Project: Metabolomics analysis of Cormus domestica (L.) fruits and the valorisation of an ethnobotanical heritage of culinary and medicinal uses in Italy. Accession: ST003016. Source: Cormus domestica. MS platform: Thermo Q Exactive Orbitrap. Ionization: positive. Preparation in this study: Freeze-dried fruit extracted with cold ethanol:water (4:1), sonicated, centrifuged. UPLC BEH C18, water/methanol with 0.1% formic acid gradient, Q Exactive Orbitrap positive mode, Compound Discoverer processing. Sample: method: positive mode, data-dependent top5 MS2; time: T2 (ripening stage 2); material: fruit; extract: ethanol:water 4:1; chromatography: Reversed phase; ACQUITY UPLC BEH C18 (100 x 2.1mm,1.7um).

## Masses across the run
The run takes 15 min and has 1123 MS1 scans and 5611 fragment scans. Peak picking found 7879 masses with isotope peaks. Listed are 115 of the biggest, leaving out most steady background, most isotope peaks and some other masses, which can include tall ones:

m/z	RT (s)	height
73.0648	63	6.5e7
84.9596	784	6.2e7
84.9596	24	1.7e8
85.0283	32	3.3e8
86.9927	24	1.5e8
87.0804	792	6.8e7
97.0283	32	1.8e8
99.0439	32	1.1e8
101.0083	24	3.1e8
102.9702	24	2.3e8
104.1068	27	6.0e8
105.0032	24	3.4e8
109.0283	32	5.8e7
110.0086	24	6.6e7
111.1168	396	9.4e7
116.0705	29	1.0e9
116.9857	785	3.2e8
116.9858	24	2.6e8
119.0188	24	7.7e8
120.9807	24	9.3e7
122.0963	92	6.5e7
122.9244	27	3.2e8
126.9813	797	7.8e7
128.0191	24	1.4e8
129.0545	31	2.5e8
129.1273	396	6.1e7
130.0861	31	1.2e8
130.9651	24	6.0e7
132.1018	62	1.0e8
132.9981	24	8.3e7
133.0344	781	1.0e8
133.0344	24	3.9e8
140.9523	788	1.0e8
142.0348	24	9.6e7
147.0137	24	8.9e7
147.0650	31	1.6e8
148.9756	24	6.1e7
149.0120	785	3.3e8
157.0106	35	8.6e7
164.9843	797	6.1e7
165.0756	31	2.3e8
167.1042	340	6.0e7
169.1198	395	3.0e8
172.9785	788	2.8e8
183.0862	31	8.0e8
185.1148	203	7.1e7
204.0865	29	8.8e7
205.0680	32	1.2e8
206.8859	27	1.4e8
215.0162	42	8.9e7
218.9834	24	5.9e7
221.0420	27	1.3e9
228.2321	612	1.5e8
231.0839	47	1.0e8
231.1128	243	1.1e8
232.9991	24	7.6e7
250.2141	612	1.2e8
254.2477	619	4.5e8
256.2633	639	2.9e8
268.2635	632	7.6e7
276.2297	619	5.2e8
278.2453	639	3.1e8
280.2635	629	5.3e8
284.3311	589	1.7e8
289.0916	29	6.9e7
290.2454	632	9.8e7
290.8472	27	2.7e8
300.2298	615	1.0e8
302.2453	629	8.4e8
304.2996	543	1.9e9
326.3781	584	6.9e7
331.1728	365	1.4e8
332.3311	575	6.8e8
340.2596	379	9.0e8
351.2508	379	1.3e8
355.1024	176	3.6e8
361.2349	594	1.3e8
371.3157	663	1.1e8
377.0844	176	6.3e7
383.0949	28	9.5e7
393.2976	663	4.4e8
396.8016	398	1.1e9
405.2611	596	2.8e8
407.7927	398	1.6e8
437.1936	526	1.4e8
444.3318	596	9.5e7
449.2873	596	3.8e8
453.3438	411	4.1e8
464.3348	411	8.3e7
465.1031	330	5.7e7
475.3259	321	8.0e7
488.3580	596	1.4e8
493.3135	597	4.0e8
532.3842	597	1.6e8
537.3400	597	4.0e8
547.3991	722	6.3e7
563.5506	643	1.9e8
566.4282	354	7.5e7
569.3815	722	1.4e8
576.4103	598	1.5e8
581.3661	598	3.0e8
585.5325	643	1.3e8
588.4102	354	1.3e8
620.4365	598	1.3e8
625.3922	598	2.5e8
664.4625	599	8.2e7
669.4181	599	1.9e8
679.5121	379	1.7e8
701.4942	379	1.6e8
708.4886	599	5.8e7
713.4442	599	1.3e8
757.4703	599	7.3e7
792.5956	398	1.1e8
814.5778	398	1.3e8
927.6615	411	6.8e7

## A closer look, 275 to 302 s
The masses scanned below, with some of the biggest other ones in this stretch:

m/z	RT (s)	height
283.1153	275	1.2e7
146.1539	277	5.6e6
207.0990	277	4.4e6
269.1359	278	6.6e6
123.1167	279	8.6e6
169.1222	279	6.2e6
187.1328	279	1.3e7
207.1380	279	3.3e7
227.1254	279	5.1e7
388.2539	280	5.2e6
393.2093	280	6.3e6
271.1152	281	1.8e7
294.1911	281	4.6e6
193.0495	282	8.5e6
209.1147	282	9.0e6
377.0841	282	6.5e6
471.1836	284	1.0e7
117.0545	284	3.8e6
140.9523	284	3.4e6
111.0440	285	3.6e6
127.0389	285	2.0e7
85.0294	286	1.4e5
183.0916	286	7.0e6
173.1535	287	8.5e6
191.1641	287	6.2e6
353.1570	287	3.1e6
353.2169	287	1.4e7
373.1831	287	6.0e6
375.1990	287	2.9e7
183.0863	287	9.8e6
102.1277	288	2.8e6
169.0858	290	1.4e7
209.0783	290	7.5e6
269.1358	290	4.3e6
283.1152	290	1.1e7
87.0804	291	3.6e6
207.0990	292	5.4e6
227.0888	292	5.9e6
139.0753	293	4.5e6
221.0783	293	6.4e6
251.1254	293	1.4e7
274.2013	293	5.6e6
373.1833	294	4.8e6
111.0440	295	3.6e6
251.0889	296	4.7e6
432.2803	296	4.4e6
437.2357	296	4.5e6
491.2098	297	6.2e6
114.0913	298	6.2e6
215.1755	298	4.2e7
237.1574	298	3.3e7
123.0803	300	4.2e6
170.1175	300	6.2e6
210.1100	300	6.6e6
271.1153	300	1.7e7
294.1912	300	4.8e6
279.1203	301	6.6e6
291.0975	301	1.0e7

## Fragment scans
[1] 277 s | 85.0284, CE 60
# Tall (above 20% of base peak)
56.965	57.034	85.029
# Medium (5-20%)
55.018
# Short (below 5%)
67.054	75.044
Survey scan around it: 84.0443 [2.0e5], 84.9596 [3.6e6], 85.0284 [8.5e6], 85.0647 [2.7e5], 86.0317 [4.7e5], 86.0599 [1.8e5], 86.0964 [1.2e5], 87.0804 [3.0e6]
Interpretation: Composition C4H5O2+; not identified further.
Peak formulas, by exact mass:
- 85.029 precursor
- 57.034 C3H5O+ (loss of CO)
- 55.018 C3H3O+ (loss of CH2O)

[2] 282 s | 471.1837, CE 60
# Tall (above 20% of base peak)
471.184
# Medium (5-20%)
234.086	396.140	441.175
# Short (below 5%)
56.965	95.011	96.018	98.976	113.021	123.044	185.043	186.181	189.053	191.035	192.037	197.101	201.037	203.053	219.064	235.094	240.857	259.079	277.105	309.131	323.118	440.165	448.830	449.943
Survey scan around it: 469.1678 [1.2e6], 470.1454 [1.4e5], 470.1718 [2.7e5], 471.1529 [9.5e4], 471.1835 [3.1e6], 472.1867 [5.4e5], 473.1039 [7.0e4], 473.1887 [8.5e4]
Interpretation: C20H32NaO11+; most likely C20H32O11 as [M+Na]+. No structure assigned. This scan alone may not settle the call.
Peak formulas, by exact mass:
- 471.184 precursor
- 441.175 C19H30NaO10+ (loss of CH2O)
- 396.140 C17H25NaO9+•
- 309.131 C14H22NaO6+ (loss of C6H10O5)
- 277.105 C13H18NaO5+ (loss of C7H14O6)
- 259.079 C9H16NaO7+
- 235.094 C11H16NaO4+
- 234.086 C11H15NaO4+•
- 219.064 C10H12NaO4+
- 203.053 C6H12NaO6+
- 201.037 C6H10NaO6+
- 191.035 C10H7O4+
- 189.053 C9H10NaO3+
- 185.043 C6H10NaO5+
- 123.044 C7H7O2+
- 113.021 C3H6NaO3+
- 95.011 C3H4NaO2+
Structure candidates for C20H32O11 [M+Na]+, most likely first:
- COc1cc(CCCO)cc(OC)c1OC(CO)COC1OC(CO)C(O)C(O)C1O (in silico): 0.17
- COc1cc(OC(CO)COC2OC(CO)C(O)C(O)C2O)c(OC)cc1CCCO: 0.11
- not listed: 0.72

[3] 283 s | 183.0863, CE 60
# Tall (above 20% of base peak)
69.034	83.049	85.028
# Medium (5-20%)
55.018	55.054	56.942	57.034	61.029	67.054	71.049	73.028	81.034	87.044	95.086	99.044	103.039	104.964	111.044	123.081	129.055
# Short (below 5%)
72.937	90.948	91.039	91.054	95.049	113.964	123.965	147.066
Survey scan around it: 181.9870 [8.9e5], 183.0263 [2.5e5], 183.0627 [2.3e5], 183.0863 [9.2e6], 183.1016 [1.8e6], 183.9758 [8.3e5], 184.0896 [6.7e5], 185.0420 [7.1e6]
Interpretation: Tentative: Mannitol (C6H14O6, [M+H]+), OC(CO)C(O)C(O)C(O)CO, or a close isomer. (Organic oxygen compounds > Organooxygen compounds).
Peak formulas, by exact mass:
- 147.066 C6H11O4+ (loss of 2 H2O)
- 129.055 C6H9O3+ (loss of 3 H2O)
- 111.044 C6H7O2+
- 103.039 C4H7O3+
- 99.044 C5H7O2+
- 91.039 C3H7O3+ (loss of C3H8O3)
- 87.044 C4H7O2+
- 85.028 C4H5O2+
- 83.049 C5H7O+
- 81.034 C5H5O+
- 73.028 C3H5O2+
- 71.049 C4H7O+
- 69.034 C4H5O+
- 67.054 C5H7+
- 61.029 C2H5O2+ (loss of C4H10O4)
- 57.034 C3H5O+
- 55.054 C4H7+
- 55.018 C3H3O+

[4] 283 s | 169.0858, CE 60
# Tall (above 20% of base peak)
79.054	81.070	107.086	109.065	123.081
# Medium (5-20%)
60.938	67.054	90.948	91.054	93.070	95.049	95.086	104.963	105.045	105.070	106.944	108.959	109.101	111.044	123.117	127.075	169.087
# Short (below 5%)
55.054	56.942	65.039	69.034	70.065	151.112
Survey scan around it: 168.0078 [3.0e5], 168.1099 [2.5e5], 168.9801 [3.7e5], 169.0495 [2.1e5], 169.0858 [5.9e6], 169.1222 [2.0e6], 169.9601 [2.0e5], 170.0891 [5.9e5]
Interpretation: C9H13O3+; most likely C9H12O3 as [M+H]+. No structure assigned.
Peak formulas, by exact mass:
- 169.087 precursor
- 127.075 C7H11O2+ (loss of C2H2O)
- 123.081 C8H11O+ (loss of CH2O2)
- 111.044 C6H7O2+ (loss of C3H6O)
- 109.065 C7H9O+ (loss of C2H4O2)
- 107.086 C8H11+ (loss of CH2O3)
- 105.070 C8H9+ (loss of CH2O2 + H2O)
- 95.086 C7H11+ (loss of C2H2O3)
- 95.049 C6H7O+ (loss of C3H6O2)
- 93.070 C7H9+ (loss of C2H4O3)
- 91.054 C7H7+ (loss of C2H6O3)
- 81.070 C6H9+ (loss of C3H4O3)
- 79.054 C6H7+ (loss of C3H6O3)
- 69.034 C4H5O+ (loss of C5H8O2)
- 67.054 C5H7+ (loss of C4H6O3)
- 65.039 C5H5+ (loss of C4H8O3)
- 55.054 C4H7+ (loss of C5H6O3)
Structure candidates for C9H12O3 [M+H]+, most likely first:
- 3-methyl-2-(3-oxobutyl)-2H-furan-5-one, CC(=O)CCC1OC(=O)C=C1C: 0.18
- 3,5-dimethyl-5-(2-oxopropyl)furan-2-one, CC(=O)CC1(C)C=C(C)C(=O)O1: 0.05
- not listed: 0.77

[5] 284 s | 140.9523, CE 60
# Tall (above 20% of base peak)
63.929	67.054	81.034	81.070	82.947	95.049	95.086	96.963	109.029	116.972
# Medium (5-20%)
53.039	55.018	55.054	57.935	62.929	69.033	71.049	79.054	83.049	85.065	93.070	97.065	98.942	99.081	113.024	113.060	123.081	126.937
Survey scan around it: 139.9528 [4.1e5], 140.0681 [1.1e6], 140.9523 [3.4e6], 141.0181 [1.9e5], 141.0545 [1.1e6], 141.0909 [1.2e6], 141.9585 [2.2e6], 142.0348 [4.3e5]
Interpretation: Losses from the precursor: C2H2O to 98.942, CO2 to 96.963.

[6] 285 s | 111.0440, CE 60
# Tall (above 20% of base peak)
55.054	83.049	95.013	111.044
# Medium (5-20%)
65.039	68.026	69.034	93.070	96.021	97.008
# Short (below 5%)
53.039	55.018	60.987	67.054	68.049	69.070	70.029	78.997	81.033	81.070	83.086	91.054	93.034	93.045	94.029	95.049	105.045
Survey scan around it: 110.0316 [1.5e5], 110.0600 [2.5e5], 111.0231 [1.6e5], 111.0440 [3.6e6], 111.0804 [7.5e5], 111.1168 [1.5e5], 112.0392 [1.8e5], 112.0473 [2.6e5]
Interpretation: Composition C6H7O2+; not identified further.
Peak formulas, by exact mass:
- 111.044 precursor
- 96.021 C5H4O2+•
- 95.013 C5H3O2+ (loss of CH4)
- 93.034 C6H5O+ (loss of H2O)
- 83.049 C5H7O+ (loss of CO)
- 81.033 C5H5O+ (loss of CH2O)
- 69.034 C4H5O+ (loss of C2H2O)
- 67.054 C5H7+ (loss of CO2)
- 65.039 C5H5+ (loss of CH2O2)
- 55.054 C4H7+ (loss of C2O2)
- 55.018 C3H3O+ (loss of C3H4O)
- 53.039 C4H5+ (loss of C2H2O2)

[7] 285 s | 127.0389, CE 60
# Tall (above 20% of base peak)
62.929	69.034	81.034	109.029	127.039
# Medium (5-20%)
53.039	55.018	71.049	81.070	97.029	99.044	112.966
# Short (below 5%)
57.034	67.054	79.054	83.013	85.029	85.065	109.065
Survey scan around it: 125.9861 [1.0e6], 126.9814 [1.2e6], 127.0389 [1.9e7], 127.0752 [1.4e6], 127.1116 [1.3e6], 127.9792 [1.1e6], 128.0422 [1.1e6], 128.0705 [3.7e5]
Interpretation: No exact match. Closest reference: Monomethyl glutaric acid, COC(=O)CCCC(=O)O ([M+H-H2O]+ 129.0546), shifted by -2.0157 (-H2). Ion formula C6H7O3+. The link is tentative.
Peak formulas, by exact mass:
- 127.039 precursor
- 109.029 C6H5O2+ (loss of H2O)
- 99.044 C5H7O2+ (loss of CO)
- 97.029 C5H5O2+ (loss of CH2O)
- 85.029 C4H5O2+ (loss of C2H2O)
- 83.013 C4H3O2+ (loss of C2H4O)
- 81.034 C5H5O+ (loss of CH2O2)
- 71.049 C4H7O+ (loss of C2O2)
- 69.034 C4H5O+ (loss of C2H2O2)
- 57.034 C3H5O+ (loss of C3H2O2)
- 55.018 C3H3O+ (loss of C3H4O2)
- 53.039 C4H5+ (loss of C2H2O3)

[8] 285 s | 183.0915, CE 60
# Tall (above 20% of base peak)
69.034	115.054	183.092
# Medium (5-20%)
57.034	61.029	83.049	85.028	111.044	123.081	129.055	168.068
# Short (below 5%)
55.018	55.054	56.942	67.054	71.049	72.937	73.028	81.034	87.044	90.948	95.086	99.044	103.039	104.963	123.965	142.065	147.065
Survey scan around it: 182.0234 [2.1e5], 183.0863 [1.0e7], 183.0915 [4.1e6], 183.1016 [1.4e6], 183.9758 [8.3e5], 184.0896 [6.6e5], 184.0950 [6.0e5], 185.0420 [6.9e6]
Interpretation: Low-mass fragments fit 142.065 C10H8N+, 115.054 C9H7+, 95.086 C7H11+, 61.029 C2H5O2+, 55.054 C4H7+. The spectrum may be mixed.

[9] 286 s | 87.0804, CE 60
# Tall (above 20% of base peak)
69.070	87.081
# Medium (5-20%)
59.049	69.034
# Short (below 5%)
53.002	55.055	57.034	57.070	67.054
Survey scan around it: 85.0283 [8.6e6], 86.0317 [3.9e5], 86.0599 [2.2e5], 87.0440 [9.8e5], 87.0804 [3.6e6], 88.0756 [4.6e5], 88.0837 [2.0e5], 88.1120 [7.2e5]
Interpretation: C5H11O+; most likely C5H10O as [M+H]+. No structure assigned.
Peak formulas, by exact mass:
- 87.081 precursor
- 69.070 C5H9+ (loss of H2O)
- 59.049 C3H7O+ (loss of C2H4)
Structure candidates for C5H10O [M+H]+, most likely first:
- Cyclopentanol, OC1CCCC1: 0.25
- 2-Methyltetrahydrofuran, CC1CCCO1: 0.05
- Isoprenol, C=C(C)CCO: 0.04
- Tetrahydropyran, C1CCOCC1: 0.03
- not listed: 0.63

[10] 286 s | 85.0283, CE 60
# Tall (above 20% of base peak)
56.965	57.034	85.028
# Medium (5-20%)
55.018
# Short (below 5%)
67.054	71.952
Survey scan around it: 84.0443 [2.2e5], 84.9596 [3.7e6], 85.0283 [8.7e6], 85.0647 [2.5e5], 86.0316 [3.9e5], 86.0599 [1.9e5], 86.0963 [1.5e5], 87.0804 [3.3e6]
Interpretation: Composition C4H5O2+; not identified further.
Peak formulas, by exact mass:
- 85.028 precursor
- 57.034 C3H5O+ (loss of CO)
- 55.018 C3H3O+ (loss of CH2O)

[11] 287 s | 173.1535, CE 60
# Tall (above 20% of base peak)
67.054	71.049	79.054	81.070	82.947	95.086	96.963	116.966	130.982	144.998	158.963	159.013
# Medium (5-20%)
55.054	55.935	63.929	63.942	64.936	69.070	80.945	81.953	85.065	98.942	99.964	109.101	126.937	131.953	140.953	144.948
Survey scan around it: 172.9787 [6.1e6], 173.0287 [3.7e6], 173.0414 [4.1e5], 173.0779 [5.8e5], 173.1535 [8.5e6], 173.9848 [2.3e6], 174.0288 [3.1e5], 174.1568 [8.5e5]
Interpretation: C10H21O2+; most likely C10H20O2 as [M+H]+. No structure assigned. Some main peaks are unassigned, so the spectrum may be mixed. The spectrum may be mixed.

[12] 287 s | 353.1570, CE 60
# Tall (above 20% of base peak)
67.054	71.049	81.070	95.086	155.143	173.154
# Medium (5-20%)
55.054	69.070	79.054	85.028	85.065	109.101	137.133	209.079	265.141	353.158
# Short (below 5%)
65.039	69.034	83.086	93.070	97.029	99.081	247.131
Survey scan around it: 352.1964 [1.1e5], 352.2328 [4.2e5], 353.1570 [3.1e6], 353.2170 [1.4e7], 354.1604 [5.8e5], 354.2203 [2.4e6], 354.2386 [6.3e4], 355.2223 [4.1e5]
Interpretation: Tentative composition C16H26NaO7+. This spectrum alone may not be enough to confirm it. The spectrum may be mixed.
Peak formulas, by exact mass:
- 353.158 precursor
- 265.141 C13H22NaO4+ (loss of C3H4O3)
- 209.079 C9H14NaO4+ (loss of C7H12O3)
- 173.154 C10H21O2+ (loss of C6H5NaO5)
- 155.143 C10H19O+ (loss of C6H7NaO6)
- 137.133 C10H17+
- 109.101 C8H13+
- 95.086 C7H11+
- 93.070 C7H9+
- 85.065 C5H9O+
- 85.028 C4H5O2+
- 81.070 C6H9+
- 79.054 C6H7+
- 71.049 C4H7O+
- 69.070 C5H9+
- 69.034 C4H5O+
- 67.054 C5H7+
- 55.054 C4H7+

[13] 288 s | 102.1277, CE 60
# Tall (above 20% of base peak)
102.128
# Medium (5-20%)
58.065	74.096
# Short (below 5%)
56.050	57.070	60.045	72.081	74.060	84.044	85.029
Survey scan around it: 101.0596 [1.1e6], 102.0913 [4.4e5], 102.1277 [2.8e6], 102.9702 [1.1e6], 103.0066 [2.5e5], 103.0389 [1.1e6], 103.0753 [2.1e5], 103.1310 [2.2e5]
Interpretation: Composition C6H16N+; not identified further. Class: Organonitrogen compounds.
Peak formulas, by exact mass:
- 102.128 precursor
- 74.096 C4H12N+ (loss of C2H4)
- 72.081 C4H10N+ (loss of C2H6)
- 58.065 C3H8N+ (loss of C3H8)
- 57.070 C4H9+ (loss of C2H7N)

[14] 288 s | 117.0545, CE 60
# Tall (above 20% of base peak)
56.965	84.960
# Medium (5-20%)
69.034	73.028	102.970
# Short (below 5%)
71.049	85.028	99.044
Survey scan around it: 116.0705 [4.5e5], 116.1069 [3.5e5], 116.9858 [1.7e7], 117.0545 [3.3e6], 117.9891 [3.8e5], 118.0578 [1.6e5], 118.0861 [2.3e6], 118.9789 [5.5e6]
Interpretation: Composition C5H9O3+; not identified further. This scan alone may not settle the call. Some main peaks are unassigned, so the spectrum may be mixed. The spectrum may be mixed.

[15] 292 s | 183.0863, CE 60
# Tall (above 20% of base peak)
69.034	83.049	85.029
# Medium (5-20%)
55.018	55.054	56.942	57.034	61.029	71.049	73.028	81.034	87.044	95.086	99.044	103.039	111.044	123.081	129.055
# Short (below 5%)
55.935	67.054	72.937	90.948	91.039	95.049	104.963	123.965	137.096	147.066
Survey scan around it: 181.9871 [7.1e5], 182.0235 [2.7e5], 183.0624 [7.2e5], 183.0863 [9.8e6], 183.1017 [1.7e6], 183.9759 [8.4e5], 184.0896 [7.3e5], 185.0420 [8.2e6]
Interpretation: [M+H]+ of C6H14O6. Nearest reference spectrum Mannitol, OCC(O)C(O)C(O)C(O)CO; the fit is partial, so an isomer is as likely.
Peak formulas, by exact mass:
- 147.066 C6H11O4+ (loss of 2 H2O)
- 129.055 C6H9O3+ (loss of 3 H2O)
- 111.044 C6H7O2+
- 103.039 C4H7O3+
- 99.044 C5H7O2+
- 91.039 C3H7O3+ (loss of C3H8O3)
- 87.044 C4H7O2+
- 85.029 C4H5O2+
- 83.049 C5H7O+
- 81.034 C5H5O+
- 73.028 C3H5O2+
- 71.049 C4H7O+
- 69.034 C4H5O+
- 67.054 C5H7+
- 61.029 C2H5O2+ (loss of C4H10O4)
- 57.034 C3H5O+
- 55.054 C4H7+
- 55.018 C3H3O+

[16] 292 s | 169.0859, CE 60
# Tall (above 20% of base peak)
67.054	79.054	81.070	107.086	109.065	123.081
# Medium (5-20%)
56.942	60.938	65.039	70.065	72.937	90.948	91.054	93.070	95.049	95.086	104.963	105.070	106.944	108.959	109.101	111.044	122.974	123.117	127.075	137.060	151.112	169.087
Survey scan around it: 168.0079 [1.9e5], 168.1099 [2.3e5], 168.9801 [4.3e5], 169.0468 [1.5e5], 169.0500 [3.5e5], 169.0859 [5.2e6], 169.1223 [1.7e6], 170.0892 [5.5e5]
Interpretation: Composition C9H13O3+; not identified further.
Peak formulas, by exact mass:
- 169.087 precursor
- 137.060 C8H9O2+ (loss of CH4O)
- 127.075 C7H11O2+ (loss of C2H2O)
- 123.081 C8H11O+ (loss of CH2O2)
- 111.044 C6H7O2+ (loss of C3H6O)
- 109.065 C7H9O+ (loss of C2H4O2)
- 107.086 C8H11+ (loss of CH2O3)
- 105.070 C8H9+ (loss of CH2O2 + H2O)
- 95.086 C7H11+ (loss of C2H2O3)
- 95.049 C6H7O+ (loss of C3H6O2)
- 93.070 C7H9+ (loss of C2H4O3)
- 91.054 C7H7+ (loss of C2H6O3)
- 81.070 C6H9+ (loss of C3H4O3)
- 79.054 C6H7+ (loss of C3H6O3)
- 67.054 C5H7+ (loss of C4H6O3)
- 65.039 C5H5+ (loss of C4H8O3)

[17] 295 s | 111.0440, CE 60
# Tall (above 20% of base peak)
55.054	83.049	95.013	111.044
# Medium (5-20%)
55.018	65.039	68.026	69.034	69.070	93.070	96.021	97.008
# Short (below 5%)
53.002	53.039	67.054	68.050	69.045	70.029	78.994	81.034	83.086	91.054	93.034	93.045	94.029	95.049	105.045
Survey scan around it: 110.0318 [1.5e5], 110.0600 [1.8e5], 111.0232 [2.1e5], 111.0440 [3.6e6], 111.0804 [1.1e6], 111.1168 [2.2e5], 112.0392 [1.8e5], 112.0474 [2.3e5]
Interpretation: Composition C6H7O2+; not identified further.
Peak formulas, by exact mass:
- 111.044 precursor
- 96.021 C5H4O2+•
- 95.013 C5H3O2+ (loss of CH4)
- 93.034 C6H5O+ (loss of H2O)
- 83.049 C5H7O+ (loss of CO)
- 81.034 C5H5O+ (loss of CH2O)
- 69.034 C4H5O+ (loss of C2H2O)
- 67.054 C5H7+ (loss of CO2)
- 65.039 C5H5+ (loss of CH2O2)
- 55.054 C4H7+ (loss of C2O2)
- 55.018 C3H3O+ (loss of C3H4O)
- 53.039 C4H5+ (loss of C2H2O2)
- 53.002 C3HO+ (loss of C3H6O)

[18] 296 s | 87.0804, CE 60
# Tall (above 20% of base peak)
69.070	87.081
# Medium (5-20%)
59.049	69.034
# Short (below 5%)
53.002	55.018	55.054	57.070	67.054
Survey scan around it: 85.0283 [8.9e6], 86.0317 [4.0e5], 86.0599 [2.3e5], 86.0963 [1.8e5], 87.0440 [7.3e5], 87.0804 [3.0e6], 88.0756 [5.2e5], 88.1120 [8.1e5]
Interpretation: C5H11O+; most likely C5H10O as [M+H]+. No structure assigned.
Peak formulas, by exact mass:
- 87.081 precursor
- 69.070 C5H9+ (loss of H2O)
- 59.049 C3H7O+ (loss of C2H4)
- 57.070 C4H9+ (loss of CH2O)
Structure candidates for C5H10O [M+H]+, most likely first:
- Cyclopentanol, OC1CCCC1: 0.25
- 2-Methyltetrahydrofuran, CC1CCCO1: 0.05
- Isoprenol, C=C(C)CCO: 0.04
- Tetrahydropyran, C1CCOCC1: 0.03
- not listed: 0.63

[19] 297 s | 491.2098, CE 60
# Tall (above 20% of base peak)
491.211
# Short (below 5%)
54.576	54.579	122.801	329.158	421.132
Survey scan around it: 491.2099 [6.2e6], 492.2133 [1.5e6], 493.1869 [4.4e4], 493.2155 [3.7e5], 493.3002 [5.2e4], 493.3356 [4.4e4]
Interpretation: Tentative composition C20H36NaO12+.

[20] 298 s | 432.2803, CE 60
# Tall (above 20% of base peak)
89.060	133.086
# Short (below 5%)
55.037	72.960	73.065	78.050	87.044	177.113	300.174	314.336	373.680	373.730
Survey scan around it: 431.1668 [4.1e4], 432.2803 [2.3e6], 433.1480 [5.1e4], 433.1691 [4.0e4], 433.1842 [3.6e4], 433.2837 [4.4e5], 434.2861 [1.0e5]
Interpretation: [M+NH4]+ of C18H38O10, probably Nonaethylene glycol, OCCOCCOCCOCCOCCOCCOCCOCCOCCO. Class: Organooxygen compounds.
Peak formulas, by exact mass:
- 133.086 C6H13O3+ from *CCOCCOCCO
- 89.060 C4H9O2+ from *CCOCCO
- 87.044 C4H7O2+
Structure candidates for C18H38O10 [M+NH4]+, most likely first:
- Nonaethylene glycol, OCCOCCOCCOCCOCCOCCOCCOCCOCCO: 0.85
- not listed: 0.15

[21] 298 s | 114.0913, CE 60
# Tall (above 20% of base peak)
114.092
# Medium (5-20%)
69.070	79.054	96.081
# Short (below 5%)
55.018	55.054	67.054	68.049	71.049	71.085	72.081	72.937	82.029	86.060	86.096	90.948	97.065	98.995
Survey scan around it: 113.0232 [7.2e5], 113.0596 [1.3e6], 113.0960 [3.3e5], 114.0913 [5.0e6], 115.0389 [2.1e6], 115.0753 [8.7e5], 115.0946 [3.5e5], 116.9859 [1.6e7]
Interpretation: Composition C6H12NO+; not identified further. Possibly formed in the source.
Peak formulas, by exact mass:
- 114.092 precursor
- 97.065 C6H9O+ (loss of NH3)
- 96.081 C6H10N+ (loss of H2O)
- 86.096 C5H12N+ (loss of CO)
- 86.060 C4H8NO+ (loss of C2H4)
- 79.054 C6H7+ (loss of H2O + NH3)
- 72.081 C4H10N+ (loss of C2H2O)
- 71.085 C5H11+ (loss of HNCO)
- 71.049 C4H7O+ (loss of C2H5N)
- 69.070 C5H9+ (loss of CH3NO)
- 68.049 C4H6N+ (loss of C2H6O)
- 67.054 C5H7+ (loss of CH5NO)
- 55.054 C4H7+ (loss of C2H5NO)
- 55.018 C3H3O+ (loss of C3H9N)

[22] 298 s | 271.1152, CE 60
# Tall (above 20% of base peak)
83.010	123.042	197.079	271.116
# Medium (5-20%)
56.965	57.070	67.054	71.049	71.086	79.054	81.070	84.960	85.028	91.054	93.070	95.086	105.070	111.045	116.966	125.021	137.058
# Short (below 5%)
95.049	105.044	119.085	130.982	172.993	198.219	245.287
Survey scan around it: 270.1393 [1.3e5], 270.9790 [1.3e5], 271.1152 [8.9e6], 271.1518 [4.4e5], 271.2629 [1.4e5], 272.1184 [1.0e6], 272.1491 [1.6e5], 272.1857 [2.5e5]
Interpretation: Tentative composition C11H20NaO6+.
Peak formulas, by exact mass:
- 271.116 precursor
- 197.079 C8H14NaO4+ (loss of C3H6O2)
- 137.058 C6H10NaO2+ (loss of C5H10O4)
- 125.021 C4H6NaO3+ (loss of C7H14O3)
- 123.042 C5H8NaO2+ (loss of C6H12O4)
- 119.085 C9H11+
- 111.045 C6H7O2+
- 105.070 C8H9+
- 95.086 C7H11+ (loss of C4H9NaO6)
- 95.049 C6H7O+
- 93.070 C7H9+
- 91.054 C7H7+
- 85.028 C4H5O2+ (loss of C7H15NaO4)
- 83.010 C2H4NaO2+ (loss of C9H16O4)
- 81.070 C6H9+ (loss of C5H11NaO6)
- 79.054 C6H7+
- 71.086 C5H11+
- 71.049 C4H7O+
- 67.054 C5H7+
- 57.070 C4H9+

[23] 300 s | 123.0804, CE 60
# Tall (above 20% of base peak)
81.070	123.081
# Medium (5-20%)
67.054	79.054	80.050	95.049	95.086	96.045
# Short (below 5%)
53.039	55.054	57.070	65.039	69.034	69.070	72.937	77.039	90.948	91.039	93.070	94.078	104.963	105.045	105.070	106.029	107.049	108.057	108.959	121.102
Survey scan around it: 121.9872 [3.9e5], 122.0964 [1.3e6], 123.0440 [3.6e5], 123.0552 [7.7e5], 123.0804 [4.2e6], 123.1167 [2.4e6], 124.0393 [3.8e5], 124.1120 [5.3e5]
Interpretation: Composition C8H11O+; not identified further. Class: Phenols.
Peak formulas, by exact mass:
- 123.081 precursor
- 105.070 C8H9+ (loss of H2O)
- 95.086 C7H11+ (loss of CO)
- 95.049 C6H7O+ (loss of C2H4)
- 93.070 C7H9+ (loss of CH2O)
- 81.070 C6H9+ (loss of C2H2O)
- 79.054 C6H7+ (loss of C2H4O)
- 67.054 C5H7+ (loss of C3H4O)
- 55.054 C4H7+ (loss of C4H4O)

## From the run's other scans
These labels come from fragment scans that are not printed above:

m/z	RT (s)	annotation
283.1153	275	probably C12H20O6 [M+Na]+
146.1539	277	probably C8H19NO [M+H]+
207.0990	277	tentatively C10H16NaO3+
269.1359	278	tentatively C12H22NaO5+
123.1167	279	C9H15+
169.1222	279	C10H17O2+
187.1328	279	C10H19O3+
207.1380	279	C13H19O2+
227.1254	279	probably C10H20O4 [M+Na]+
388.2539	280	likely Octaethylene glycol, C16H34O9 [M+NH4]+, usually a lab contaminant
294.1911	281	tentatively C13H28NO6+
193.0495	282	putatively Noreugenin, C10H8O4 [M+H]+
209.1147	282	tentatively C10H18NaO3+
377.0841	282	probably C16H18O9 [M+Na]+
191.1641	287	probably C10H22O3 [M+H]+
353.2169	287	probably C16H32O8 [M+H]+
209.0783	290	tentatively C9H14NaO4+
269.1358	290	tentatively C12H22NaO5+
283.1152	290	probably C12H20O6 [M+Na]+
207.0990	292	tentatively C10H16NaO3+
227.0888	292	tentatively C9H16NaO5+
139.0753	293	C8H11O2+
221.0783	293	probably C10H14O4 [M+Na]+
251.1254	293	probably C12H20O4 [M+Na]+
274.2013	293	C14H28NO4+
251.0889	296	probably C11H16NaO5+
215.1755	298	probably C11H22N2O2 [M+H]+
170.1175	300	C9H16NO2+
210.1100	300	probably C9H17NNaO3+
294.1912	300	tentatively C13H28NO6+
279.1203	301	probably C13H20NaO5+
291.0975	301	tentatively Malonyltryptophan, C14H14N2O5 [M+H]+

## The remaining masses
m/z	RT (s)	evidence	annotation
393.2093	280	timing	probably [M+Na]+ of the molecule that gives 388.2539 (likely Octaethylene glycol), usually a lab contaminant
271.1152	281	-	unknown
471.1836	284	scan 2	probably C20H32O11 [M+Na]+
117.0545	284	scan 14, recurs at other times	probably C5H9O3+ (the spectrum may be mixed) (perhaps background, or a peak's tail)
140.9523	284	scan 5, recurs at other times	unknown (perhaps background, or a peak's tail)
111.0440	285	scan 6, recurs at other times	C6H7O2+ (perhaps background, or a peak's tail)
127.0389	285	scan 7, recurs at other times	C6H7O3+ (perhaps background, or a peak's tail)
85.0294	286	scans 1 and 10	C4H5O2+
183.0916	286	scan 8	unknown
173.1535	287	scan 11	probably C10H20O2 [M+H]+ (the spectrum may be mixed)
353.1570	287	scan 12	tentatively C16H26NaO7+ (the spectrum may be mixed)
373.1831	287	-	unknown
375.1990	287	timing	probably [M+Na]+ of the molecule that gives 353.2169 (C16H32O8)
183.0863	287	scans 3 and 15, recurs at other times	tentatively Mannitol or an isomer, C6H14O6 [M+H]+ (perhaps background, or a peak's tail)
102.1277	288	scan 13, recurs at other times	C6H16N+ (perhaps background, or a peak's tail)
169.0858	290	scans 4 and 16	probably C9H12O3 [M+H]+
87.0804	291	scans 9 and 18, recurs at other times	probably C5H10O [M+H]+ (perhaps background, or a peak's tail)
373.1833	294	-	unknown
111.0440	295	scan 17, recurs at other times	C6H7O2+ (perhaps background, or a peak's tail)
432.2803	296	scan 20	likely Nonaethylene glycol, C18H38O10 [M+NH4]+, usually a lab contaminant
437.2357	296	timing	probably [M+Na]+ of the molecule that gives 432.2803 (likely Nonaethylene glycol), usually a lab contaminant
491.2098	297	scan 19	tentatively C20H36NaO12+
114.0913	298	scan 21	C6H12NO+
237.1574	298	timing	probably [M+Na]+ of the molecule that gives 215.1755 (C11H22N2O2)
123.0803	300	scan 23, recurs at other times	C8H11O+ (perhaps background, or a peak's tail)
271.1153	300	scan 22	tentatively C11H20NaO6+

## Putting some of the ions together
- At 280 s, 2 masses probably come from one molecule, likely Octaethylene glycol (C16H34O9), usually a lab contaminant: 388.2539 [M+NH4]+ and 393.2093 [M+Na]+.
- At 287 s, 2 masses probably come from one molecule, C16H32O8: 353.2169 [M+H]+ and 375.1990 [M+Na]+.
- At 296 s, 2 masses probably come from one molecule, likely Nonaethylene glycol (C18H38O10), usually a lab contaminant: 432.2803 [M+NH4]+ and 437.2357 [M+Na]+.
- At 298 s, 2 masses probably come from one molecule, C11H22N2O2: 215.1755 [M+H]+ and 237.1574 [M+Na]+.